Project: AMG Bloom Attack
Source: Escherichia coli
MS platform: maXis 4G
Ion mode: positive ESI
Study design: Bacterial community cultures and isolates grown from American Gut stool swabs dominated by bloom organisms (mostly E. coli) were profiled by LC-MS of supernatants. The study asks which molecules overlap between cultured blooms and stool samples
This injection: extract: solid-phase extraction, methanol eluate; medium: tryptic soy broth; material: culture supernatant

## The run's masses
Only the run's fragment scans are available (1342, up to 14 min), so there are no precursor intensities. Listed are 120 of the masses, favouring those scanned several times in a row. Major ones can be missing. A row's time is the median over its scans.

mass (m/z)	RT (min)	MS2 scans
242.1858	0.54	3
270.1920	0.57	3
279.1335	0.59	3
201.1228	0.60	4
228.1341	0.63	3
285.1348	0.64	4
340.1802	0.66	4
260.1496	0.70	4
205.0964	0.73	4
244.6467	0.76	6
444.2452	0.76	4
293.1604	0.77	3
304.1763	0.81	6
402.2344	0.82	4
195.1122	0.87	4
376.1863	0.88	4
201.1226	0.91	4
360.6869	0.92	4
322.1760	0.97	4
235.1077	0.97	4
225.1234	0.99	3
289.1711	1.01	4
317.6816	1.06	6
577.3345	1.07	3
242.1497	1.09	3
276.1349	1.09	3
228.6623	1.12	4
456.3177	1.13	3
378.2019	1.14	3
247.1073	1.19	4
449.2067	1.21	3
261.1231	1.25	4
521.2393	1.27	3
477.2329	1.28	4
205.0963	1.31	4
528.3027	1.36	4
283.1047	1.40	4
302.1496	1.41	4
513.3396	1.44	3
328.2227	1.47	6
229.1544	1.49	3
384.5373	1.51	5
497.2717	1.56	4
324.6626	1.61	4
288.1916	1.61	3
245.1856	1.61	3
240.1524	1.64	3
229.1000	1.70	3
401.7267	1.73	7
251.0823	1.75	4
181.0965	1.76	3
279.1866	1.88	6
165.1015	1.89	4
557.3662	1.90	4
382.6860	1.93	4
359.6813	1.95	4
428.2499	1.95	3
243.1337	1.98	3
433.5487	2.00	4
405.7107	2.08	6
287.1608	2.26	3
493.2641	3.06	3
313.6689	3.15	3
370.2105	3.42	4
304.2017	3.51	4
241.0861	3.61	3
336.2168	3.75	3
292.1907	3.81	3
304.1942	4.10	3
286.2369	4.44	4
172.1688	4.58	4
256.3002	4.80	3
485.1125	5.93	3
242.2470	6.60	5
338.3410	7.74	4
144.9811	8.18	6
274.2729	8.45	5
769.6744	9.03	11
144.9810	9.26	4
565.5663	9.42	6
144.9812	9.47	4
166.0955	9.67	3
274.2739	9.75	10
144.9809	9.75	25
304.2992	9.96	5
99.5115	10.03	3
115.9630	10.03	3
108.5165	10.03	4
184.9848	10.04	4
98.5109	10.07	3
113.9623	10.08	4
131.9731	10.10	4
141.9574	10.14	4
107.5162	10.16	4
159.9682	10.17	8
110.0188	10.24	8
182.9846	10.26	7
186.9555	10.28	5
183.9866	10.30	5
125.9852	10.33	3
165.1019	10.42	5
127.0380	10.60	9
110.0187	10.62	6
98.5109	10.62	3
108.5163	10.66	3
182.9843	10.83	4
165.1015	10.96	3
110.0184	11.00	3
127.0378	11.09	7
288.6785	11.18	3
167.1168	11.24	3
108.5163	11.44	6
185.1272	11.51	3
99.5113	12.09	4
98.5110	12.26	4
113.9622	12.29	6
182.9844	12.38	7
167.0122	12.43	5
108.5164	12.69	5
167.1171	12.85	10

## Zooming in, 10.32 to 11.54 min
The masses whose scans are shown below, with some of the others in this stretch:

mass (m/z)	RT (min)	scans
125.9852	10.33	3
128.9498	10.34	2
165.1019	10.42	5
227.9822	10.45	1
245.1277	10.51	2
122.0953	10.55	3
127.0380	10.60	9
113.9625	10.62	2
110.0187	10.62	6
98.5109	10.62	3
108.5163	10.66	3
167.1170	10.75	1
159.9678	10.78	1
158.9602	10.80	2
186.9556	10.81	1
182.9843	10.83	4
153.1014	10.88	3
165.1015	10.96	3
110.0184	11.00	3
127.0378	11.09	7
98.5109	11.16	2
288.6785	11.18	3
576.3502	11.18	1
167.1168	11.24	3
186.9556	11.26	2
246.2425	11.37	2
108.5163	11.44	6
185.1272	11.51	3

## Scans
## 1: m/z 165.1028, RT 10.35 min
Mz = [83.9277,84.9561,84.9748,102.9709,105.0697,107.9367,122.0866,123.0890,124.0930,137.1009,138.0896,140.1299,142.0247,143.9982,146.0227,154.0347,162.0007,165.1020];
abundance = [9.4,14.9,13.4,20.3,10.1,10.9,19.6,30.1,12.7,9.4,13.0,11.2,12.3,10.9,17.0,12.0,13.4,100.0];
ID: Best ion formula, uncertain: C9H13N2O+. This scan alone may not settle the call. Some main peaks are unassigned, so the spectrum may be mixed.

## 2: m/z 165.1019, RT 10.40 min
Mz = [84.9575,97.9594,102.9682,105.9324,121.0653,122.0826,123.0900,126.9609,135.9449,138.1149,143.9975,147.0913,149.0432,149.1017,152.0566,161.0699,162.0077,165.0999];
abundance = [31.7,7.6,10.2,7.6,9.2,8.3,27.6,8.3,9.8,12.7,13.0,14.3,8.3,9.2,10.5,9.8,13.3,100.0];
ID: Best ion formula, uncertain: C9H13N2O+.

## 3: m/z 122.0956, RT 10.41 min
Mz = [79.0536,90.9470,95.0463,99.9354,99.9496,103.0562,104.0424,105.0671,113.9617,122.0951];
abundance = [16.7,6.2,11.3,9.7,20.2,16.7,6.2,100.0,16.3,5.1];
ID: Ion formula C8H12N+; adduct and structure open. This scan alone may not settle the call.

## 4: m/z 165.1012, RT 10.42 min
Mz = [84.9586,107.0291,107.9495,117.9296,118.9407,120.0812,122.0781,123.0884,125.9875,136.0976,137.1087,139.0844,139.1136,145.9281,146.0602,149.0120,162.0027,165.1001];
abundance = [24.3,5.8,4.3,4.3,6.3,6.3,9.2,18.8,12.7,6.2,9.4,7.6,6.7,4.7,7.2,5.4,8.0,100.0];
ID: Ion formula C9H13N2O+; adduct and structure open. This scan alone may not settle the call.

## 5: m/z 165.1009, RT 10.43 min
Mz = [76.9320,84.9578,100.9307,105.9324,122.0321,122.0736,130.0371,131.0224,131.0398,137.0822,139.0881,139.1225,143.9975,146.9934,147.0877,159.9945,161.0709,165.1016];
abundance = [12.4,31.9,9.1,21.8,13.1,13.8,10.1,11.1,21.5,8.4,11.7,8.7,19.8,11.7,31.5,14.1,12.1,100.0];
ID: Best ion formula, uncertain: C9H13N2O+. This scan alone may not settle the call. Some main peaks are unassigned, so the spectrum may be mixed.

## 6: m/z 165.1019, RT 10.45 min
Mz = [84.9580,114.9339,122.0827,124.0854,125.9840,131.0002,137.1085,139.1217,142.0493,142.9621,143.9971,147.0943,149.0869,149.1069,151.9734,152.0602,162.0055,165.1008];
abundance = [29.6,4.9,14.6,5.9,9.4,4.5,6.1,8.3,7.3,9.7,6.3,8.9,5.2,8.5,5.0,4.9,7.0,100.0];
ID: Best ion formula, uncertain: C9H13N2O+.

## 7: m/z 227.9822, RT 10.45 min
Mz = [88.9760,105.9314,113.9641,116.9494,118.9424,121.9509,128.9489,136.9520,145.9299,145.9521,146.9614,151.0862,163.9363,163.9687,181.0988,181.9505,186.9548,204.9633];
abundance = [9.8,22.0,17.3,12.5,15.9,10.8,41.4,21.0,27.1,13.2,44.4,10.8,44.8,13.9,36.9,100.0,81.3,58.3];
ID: Reads as inorganic or metal-containing ion.

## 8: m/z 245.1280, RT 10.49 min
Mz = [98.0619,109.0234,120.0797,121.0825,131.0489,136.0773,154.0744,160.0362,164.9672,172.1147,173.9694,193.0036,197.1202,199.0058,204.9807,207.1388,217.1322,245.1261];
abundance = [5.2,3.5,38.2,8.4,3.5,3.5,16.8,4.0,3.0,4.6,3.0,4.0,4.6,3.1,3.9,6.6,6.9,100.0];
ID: Ion formula C14H17N2O2+; adduct and structure open.

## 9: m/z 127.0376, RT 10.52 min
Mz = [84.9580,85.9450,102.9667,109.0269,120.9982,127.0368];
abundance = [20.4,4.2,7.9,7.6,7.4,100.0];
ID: Reads as inorganic or metal-containing ion. This scan alone may not settle the call.

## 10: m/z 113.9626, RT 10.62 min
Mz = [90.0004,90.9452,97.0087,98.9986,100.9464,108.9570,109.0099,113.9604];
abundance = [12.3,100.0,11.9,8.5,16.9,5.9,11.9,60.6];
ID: Reads as inorganic or metal-containing ion.

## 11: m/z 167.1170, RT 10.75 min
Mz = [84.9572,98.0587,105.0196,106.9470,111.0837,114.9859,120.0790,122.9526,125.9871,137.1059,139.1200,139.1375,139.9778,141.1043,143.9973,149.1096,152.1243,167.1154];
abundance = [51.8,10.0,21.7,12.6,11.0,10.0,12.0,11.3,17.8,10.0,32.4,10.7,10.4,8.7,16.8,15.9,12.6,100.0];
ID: Best ion formula, uncertain: C9H15N2O+. This scan alone may not settle the call.

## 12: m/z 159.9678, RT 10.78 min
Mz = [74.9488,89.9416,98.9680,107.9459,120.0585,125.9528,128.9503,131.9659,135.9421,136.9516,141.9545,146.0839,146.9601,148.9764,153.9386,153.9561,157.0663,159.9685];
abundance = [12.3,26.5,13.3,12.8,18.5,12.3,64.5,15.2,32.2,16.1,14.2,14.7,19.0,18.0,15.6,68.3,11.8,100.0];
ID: Reads as inorganic or metal-containing ion.

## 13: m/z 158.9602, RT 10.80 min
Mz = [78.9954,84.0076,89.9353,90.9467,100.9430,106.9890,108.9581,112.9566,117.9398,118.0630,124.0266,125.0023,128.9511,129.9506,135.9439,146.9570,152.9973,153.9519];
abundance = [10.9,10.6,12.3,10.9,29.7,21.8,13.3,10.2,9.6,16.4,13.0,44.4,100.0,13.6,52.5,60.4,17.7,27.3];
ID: Reads as inorganic or metal-containing ion.

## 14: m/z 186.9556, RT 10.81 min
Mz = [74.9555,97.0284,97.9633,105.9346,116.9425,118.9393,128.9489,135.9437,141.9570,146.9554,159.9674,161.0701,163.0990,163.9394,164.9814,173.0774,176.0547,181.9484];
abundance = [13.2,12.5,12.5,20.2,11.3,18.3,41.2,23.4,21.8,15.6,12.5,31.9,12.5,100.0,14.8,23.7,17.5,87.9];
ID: Reads as inorganic or metal-containing ion.

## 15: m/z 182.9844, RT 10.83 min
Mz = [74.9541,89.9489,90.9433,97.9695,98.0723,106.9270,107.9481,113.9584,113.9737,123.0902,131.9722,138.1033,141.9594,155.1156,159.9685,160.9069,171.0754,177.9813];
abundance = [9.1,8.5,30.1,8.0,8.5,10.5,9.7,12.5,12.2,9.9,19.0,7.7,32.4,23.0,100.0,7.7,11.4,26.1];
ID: Reads as inorganic or metal-containing ion.

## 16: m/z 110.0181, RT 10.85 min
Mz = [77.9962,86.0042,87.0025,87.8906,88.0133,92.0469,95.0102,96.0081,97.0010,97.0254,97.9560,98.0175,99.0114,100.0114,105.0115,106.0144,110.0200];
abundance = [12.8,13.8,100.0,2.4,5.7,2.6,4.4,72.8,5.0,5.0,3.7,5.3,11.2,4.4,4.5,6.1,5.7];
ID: Reads as inorganic or metal-containing ion.

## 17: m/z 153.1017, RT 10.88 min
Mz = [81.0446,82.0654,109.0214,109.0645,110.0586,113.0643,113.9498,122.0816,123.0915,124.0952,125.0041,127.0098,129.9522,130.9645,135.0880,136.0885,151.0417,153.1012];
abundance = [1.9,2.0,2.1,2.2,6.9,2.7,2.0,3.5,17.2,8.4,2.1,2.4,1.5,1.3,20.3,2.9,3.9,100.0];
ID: Ion formula C8H13N2O+; adduct and structure open. This scan alone may not settle the call.

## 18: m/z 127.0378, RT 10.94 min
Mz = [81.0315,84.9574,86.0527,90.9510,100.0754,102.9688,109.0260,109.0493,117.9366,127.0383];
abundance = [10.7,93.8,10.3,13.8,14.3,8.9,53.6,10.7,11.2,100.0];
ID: Reads as inorganic or metal-containing ion. This scan alone may not settle the call.

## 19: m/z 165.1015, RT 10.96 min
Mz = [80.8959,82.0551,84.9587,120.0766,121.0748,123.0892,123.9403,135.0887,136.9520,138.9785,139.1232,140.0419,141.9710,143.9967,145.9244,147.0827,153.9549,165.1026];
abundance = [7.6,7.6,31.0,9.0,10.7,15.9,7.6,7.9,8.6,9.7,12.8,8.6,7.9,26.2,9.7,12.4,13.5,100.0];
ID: Precursor loses C2H2O to 123.0892. Fragments with one fitting formula: 121.0748 C7H9N2+.

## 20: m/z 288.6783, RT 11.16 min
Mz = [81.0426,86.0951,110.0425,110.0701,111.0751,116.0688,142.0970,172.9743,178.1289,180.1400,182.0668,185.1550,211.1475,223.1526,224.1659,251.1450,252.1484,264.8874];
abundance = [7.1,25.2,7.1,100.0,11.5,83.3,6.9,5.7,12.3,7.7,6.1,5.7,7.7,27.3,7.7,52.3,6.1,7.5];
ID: Fragments with one fitting formula: 86.0951 C5H12N+. Commonly read as 86.0951 (leucine or isoleucine immonium), though other structures fit.

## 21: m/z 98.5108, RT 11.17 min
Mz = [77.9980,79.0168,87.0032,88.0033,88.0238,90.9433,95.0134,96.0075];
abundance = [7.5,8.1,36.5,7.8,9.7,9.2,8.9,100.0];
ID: Unknown.

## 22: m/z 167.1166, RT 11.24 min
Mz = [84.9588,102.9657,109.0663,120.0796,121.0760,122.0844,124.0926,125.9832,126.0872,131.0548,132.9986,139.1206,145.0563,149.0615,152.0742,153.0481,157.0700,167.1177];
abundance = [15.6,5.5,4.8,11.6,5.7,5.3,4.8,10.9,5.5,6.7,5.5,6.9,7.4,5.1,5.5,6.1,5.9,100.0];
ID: Best ion formula, uncertain: C9H15N2O+. This scan alone may not settle the call.

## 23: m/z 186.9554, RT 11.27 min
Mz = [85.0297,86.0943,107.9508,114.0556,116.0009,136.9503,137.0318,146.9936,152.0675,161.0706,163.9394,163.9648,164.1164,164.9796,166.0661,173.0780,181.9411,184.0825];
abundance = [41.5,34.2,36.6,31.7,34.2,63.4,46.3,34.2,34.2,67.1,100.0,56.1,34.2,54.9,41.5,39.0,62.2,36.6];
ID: Unassigned.

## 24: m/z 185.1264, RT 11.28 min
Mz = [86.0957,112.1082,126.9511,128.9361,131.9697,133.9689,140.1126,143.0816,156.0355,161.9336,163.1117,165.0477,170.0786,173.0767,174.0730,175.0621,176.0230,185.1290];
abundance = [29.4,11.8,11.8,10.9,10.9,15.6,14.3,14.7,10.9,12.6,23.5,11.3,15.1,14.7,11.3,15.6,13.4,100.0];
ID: Fragments with one fitting formula: 86.0957 C5H12N+. Commonly read as 86.0957 (leucine or isoleucine immonium), though other structures fit.

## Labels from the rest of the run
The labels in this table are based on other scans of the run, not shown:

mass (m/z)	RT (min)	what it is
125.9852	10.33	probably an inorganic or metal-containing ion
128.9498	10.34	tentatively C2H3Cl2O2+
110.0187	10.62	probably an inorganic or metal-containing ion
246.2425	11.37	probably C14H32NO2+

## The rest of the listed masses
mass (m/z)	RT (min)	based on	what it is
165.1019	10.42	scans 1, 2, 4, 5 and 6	tentatively C9H13N2O+ (the spectrum may be mixed)
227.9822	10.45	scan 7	probably an inorganic or metal-containing ion
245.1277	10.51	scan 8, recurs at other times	probably C14H17N2O2+ (perhaps background, or a peak's tail)
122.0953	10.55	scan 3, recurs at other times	probably C8H12N+ (perhaps background, or a peak's tail)
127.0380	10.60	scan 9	probably an inorganic or metal-containing ion
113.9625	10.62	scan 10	probably an inorganic or metal-containing ion
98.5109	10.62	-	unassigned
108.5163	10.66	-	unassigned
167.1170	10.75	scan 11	tentatively C9H15N2O+
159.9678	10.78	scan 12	probably an inorganic or metal-containing ion
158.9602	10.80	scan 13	probably an inorganic or metal-containing ion
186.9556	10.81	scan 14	probably an inorganic or metal-containing ion
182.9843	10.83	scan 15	probably an inorganic or metal-containing ion
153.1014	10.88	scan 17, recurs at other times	probably C8H13N2O+ (perhaps background, or a peak's tail)
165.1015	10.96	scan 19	unassigned
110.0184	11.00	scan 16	probably an inorganic or metal-containing ion
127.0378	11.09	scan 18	probably an inorganic or metal-containing ion
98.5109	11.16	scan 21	unassigned
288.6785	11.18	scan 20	unassigned
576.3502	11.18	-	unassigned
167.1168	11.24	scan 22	tentatively C9H15N2O+
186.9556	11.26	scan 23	unassigned
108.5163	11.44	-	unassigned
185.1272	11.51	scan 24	unassigned